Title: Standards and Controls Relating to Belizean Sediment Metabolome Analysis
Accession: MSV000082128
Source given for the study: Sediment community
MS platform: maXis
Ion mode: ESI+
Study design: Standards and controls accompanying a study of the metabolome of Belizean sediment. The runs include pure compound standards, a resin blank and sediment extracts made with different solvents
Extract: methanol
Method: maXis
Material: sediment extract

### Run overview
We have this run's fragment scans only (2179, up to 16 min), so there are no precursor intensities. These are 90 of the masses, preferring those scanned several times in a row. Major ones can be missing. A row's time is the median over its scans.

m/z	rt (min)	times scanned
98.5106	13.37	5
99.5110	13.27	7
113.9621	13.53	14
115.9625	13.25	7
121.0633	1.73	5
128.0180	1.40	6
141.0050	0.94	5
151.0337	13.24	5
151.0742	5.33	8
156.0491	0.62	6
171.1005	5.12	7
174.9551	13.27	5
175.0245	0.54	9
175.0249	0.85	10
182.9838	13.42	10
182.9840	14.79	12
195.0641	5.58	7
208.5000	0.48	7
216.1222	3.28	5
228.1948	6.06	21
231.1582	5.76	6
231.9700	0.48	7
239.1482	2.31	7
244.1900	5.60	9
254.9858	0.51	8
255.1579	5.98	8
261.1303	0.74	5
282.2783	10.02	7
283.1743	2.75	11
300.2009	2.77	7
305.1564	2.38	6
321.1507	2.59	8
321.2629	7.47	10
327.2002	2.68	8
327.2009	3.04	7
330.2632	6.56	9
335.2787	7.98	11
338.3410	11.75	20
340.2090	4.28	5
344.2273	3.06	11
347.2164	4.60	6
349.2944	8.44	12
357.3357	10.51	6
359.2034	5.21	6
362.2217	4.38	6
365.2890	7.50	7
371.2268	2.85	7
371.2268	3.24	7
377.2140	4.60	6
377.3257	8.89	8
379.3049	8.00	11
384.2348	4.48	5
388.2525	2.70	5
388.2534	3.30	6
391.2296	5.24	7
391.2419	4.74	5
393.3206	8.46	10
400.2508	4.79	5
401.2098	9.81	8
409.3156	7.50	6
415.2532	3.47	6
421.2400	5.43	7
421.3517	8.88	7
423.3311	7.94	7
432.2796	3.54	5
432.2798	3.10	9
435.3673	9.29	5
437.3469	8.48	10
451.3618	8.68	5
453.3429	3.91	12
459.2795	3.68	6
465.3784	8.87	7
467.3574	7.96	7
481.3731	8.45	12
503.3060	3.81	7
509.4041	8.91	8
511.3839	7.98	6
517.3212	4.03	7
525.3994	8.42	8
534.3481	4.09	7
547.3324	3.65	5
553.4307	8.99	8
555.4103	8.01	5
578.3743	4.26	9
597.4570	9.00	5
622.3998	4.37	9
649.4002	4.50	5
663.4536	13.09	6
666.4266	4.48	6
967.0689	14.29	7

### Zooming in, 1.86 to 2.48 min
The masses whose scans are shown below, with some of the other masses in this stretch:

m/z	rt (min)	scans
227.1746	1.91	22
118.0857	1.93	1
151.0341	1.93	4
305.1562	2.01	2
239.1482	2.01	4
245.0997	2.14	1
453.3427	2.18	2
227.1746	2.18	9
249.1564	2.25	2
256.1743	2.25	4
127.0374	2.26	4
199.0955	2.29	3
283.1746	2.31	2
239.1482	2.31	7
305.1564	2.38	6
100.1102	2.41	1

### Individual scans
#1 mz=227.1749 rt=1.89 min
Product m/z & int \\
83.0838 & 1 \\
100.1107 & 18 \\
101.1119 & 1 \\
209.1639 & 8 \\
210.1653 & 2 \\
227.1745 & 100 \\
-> Ion formula C12H23N2O2+; adduct and structure open. Estimated probability 1.00.
Peak assignments: 100.1107 = C6H14N+ (loss of C6H9NO2); 209.1639 = C12H21N2O+ (loss of H2O); 227.1745 = C12H23N2O2+ precursor

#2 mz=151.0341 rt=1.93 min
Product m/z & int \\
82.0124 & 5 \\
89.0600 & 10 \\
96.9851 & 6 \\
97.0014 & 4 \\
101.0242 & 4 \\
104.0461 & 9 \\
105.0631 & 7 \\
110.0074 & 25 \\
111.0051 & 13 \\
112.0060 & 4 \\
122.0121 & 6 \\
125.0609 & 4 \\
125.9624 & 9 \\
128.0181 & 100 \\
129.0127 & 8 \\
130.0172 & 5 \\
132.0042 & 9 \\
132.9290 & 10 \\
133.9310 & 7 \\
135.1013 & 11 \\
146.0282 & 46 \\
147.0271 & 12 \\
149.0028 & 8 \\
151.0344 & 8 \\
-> Likely magnesium adduct ion: MgC5H7N2O2+. Estimated probability 0.56.

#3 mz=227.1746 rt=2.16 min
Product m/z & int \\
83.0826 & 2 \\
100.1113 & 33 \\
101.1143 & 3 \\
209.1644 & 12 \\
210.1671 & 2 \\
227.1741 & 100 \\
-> Tentatively 1,8-diazacyclotetradecane-2,7-dione, O=C1CCCCC(=O)NCCCCCCN1 (C12H22N2O2, [M+H]+). Estimated probability 0.63.
Candidates for C12H22N2O2 [M+H]+, with the chance of each: 1,8-diazacyclotetradecane-2,7-dione, O=C1CCCCC(=O)NCCCCCCN1 63%; not listed 37%
Peak assignments: 100.1113 = C6H14N+ (loss of C6H9NO2); 209.1644 = C12H21N2O+ (loss of H2O); 227.1741 = C12H23N2O2+ precursor

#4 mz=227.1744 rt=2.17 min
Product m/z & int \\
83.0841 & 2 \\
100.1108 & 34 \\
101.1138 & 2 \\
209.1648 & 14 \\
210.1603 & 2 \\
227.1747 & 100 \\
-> Tentatively 1,8-diazacyclotetradecane-2,7-dione, O=C1CCCCC(=O)NCCCCCCN1 (C12H22N2O2, [M+H]+). This scan alone may not settle the call. Estimated probability 0.59.
Candidates for C12H22N2O2 [M+H]+, with the chance of each: 1,8-diazacyclotetradecane-2,7-dione, O=C1CCCCC(=O)NCCCCCCN1 59%; not listed 41%
Peak assignments: 83.0841 = C6H11+ (loss of C6H12N2O2); 100.1108 = C6H14N+ (loss of C6H9NO2); 227.1747 = C12H23N2O2+ precursor

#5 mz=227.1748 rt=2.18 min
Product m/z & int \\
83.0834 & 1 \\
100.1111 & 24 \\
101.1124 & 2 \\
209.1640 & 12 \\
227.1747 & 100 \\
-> Tentatively 1,8-diazacyclotetradecane-2,7-dione, O=C1CCCCC(=O)NCCCCCCN1 (C12H22N2O2, [M+H]+). Estimated probability 0.64.
Candidates for C12H22N2O2 [M+H]+, with the chance of each: 1,8-diazacyclotetradecane-2,7-dione, O=C1CCCCC(=O)NCCCCCCN1 64%; not listed 36%
Peak assignments: 100.1111 = C6H14N+ (loss of C6H9NO2); 209.1640 = C12H21N2O+ (loss of H2O); 227.1747 = C12H23N2O2+ precursor

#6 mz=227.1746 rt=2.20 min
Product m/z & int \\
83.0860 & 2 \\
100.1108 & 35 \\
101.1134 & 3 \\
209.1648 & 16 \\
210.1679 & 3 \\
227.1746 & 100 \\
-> Likely formula C12H22N2O2 ([M+H]+, ion C12H23N2O2+). This scan alone may not settle the call. Estimated probability 0.81.
Candidates for C12H22N2O2 [M+H]+, with the chance of each: 1,8-diazacyclotetradecane-2,7-dione, O=C1CCCCC(=O)NCCCCCCN1 39%; not listed 61%
Peak assignments: 100.1108 = C6H14N+ (loss of C6H9NO2); 227.1746 = C12H23N2O2+ precursor

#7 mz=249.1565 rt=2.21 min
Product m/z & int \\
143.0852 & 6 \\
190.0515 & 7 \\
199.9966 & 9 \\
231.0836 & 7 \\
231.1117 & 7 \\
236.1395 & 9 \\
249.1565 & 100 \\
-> Ion formula C12H22N2NaO2+; adduct and structure open. Another ion of the same compound would help confirm this.

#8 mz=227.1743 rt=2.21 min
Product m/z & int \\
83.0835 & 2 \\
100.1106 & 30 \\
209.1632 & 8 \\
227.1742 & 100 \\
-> Tentatively 1,8-diazacyclotetradecane-2,7-dione, O=C1CCCCC(=O)NCCCCCCN1 (C12H22N2O2, [M+H]+). Estimated probability 0.64.
Candidates for C12H22N2O2 [M+H]+, with the chance of each: 1,8-diazacyclotetradecane-2,7-dione, O=C1CCCCC(=O)NCCCCCCN1 64%; not listed 36%
Peak assignments: 100.1106 = C6H14N+ (loss of C6H9NO2); 209.1632 = C12H21N2O+ (loss of H2O); 227.1742 = C12H23N2O2+ precursor

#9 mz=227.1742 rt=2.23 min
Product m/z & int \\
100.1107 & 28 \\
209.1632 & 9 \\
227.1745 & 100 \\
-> Tentatively 1,8-diazacyclotetradecane-2,7-dione, O=C1CCCCC(=O)NCCCCCCN1 (C12H22N2O2, [M+H]+). Estimated probability 0.64.
Candidates for C12H22N2O2 [M+H]+, with the chance of each: 1,8-diazacyclotetradecane-2,7-dione, O=C1CCCCC(=O)NCCCCCCN1 64%; not listed 36%
Peak assignments: 100.1107 = C6H14N+ (loss of C6H9NO2); 209.1632 = C12H21N2O+ (loss of H2O); 227.1745 = C12H23N2O2+ precursor

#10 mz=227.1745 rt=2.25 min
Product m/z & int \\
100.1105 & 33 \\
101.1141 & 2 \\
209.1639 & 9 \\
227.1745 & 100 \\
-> Likely formula C12H22N2O2 ([M+H]+, ion C12H23N2O2+). This scan alone may not settle the call. Estimated probability 0.78.
Candidates for C12H22N2O2 [M+H]+, with the chance of each: 1,8-diazacyclotetradecane-2,7-dione, O=C1CCCCC(=O)NCCCCCCN1 35%; not listed 65%
Peak assignments: 100.1105 = C6H14N+ (loss of C6H9NO2); 209.1639 = C12H21N2O+ (loss of H2O); 227.1745 = C12H23N2O2+ precursor

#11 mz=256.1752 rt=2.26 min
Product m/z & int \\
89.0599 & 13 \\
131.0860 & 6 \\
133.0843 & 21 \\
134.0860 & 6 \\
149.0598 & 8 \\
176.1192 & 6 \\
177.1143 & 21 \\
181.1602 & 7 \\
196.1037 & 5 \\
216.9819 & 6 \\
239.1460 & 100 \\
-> Ion formula C10H26NO6+; adduct and structure open. Another ion of the same compound would help confirm this.

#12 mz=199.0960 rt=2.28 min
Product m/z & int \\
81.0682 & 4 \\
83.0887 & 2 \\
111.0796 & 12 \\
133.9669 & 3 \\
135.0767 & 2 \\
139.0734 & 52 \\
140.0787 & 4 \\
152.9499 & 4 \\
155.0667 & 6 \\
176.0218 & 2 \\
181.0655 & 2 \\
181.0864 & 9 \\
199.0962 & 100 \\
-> Best ion formula, uncertain: C10H15O4+. Estimated probability 0.84.
Candidates for C10H14O4 [M+H]+, with the chance of each: 3,4-diacetylhexane-2,5-dione, CC(=O)C(C(C)=O)C(C(C)=O)C(C)=O 14%; (3-tert-butyl-5-oxo-2H-furan-2-yl) acetate, CC(=O)OC1OC(=O)C=C1C(C)(C)C 7%; 2-(5-butyl-3-oxofuran-2-yl)acetic acid, CCCCC1=CC(=O)C(CC(=O)O)O1 5%; not listed 74%
Peak assignments: 111.0796 = C7H11O+ (loss of C3H4O3); 139.0734 = C8H11O2+ (loss of C2H4O2); 199.0962 = C10H15O4+ precursor

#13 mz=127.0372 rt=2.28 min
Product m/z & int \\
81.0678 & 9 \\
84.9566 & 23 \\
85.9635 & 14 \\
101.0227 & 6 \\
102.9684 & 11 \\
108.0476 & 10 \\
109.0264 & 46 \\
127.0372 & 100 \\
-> Neutral losses: H2O to 109.0264. Low-mass fragments fit 101.0227 C4H5O3+.

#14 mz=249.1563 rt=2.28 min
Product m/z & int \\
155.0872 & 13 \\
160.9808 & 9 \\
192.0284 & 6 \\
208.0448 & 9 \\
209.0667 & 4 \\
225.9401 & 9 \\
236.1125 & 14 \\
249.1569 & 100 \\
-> Ion formula C12H22N2NaO2+; adduct and structure open. Another ion of the same compound would help confirm this.

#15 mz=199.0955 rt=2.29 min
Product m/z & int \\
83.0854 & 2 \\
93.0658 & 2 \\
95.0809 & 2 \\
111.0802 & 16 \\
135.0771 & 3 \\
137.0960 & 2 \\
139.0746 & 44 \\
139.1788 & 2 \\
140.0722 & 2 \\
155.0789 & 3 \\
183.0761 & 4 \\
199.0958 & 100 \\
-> Best ion formula, uncertain: C10H15O4+. This scan alone may not settle the call. Estimated probability 0.82.
Candidates for C10H14O4 [M+H]+, with the chance of each: 3,4-diacetylhexane-2,5-dione, CC(=O)C(C(C)=O)C(C(C)=O)C(C)=O 10%; (3-tert-butyl-5-oxo-2H-furan-2-yl) acetate, CC(=O)OC1OC(=O)C=C1C(C)(C)C 5%; 2-(5-butyl-3-oxofuran-2-yl)acetic acid, CCCCC1=CC(=O)C(CC(=O)O)O1 4%; not listed 81%
Peak assignments: 83.0854 = C6H11+ (loss of C4H4O4); 111.0802 = C7H11O+ (loss of C3H4O3); 137.0960 = C9H13O+ (loss of CH2O3); 139.0746 = C8H11O2+ (loss of C2H4O2); 199.0958 = C10H15O4+ precursor

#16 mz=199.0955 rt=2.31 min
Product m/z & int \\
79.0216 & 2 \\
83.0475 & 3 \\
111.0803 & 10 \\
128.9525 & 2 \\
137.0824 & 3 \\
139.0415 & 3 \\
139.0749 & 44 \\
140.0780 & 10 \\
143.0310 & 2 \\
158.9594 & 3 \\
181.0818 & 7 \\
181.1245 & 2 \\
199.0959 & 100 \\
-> Best ion formula, uncertain: C10H15O4+. Estimated probability 0.63.
Candidates for C10H14O4 [M+H]+, with the chance of each: Decarestrictine I, CC1CC(O)C2C=CC(CC(=O)O1)O2 12%; 3,4-diacetylhexane-2,5-dione, CC(=O)C(C(C)=O)C(C(C)=O)C(C)=O 8%; COC(=O)C1C(O)=CC(=O)CC1(C)C 6%; not listed 74%
Peak assignments: 111.0803 = C7H11O+ (loss of C3H4O3); 139.0749 = C8H11O2+ (loss of C2H4O2); 199.0959 = C10H15O4+ precursor

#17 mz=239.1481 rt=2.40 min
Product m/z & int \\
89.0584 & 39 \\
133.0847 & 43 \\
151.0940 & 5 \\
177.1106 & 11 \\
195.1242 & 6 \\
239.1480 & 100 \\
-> Likely pentaethylene glycol, OCCOCCOCCOCCOCCO (C10H22O6, [M+H]+). Estimated probability 0.89. Likely class: Organooxygen compounds.
Candidates for C10H22O6 [M+H]+, with the chance of each: pentaethylene glycol, OCCOCCOCCOCCOCCO 89%; not listed 11%
Peak assignments: 89.0584 = C4H9O2+ (piece *CCOCCO); 133.0847 = C6H13O3+ (piece *CCOCCOCCO); 177.1106 = C8H17O4+ (piece *CCOCCOCCOCCO); 239.1480 = C10H23O6+ precursor

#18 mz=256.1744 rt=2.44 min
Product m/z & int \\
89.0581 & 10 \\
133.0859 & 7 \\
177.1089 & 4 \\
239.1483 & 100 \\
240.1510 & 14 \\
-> Elutes with scan 17, and together they fit one molecule, C10H22O6, as [M+H]+ there and [M+NH4]+ here. That would make the ion C10H26NO6+.
Peak assignments: 133.0859 = C6H13O3+; 239.1483 = C10H23O6+ (loss of NH3)

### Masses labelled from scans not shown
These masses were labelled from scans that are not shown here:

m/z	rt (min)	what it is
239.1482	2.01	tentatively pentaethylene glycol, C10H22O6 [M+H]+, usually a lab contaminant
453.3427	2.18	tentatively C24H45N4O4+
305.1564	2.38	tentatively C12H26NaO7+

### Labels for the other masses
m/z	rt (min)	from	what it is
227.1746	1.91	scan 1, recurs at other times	C12H23N2O2+ (perhaps background, or a peak's tail)
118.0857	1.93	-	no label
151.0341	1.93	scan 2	probably a magnesium adduct ion
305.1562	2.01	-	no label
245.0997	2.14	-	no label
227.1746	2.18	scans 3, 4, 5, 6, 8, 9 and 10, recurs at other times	tentatively 1,8-diazacyclotetradecane-2,7-dione, C12H22N2O2 [M+H]+, usually a lab contaminant (perhaps background, or a peak's tail)
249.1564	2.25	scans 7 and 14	probably C12H22N2NaO2+
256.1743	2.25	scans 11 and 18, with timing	probably [M+NH4]+ of the molecule that gives 239.1482 (likely pentaethylene glycol), usually a lab contaminant
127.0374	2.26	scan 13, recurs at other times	no label (perhaps background, or a peak's tail)
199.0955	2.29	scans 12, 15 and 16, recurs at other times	tentatively C10H15O4+ (perhaps background, or a peak's tail)
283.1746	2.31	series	likely an ethoxylated polymer, one of a series 44.026 Da apart in neutral mass
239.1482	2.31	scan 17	likely pentaethylene glycol, C10H22O6 [M+H]+, usually a lab contaminant
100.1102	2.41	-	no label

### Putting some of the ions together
- At 2.31 min, 2 masses probably come from one molecule, likely pentaethylene glycol (C10H22O6), usually a lab contaminant: 239.1482 [M+H]+ and 256.1743 [M+NH4]+.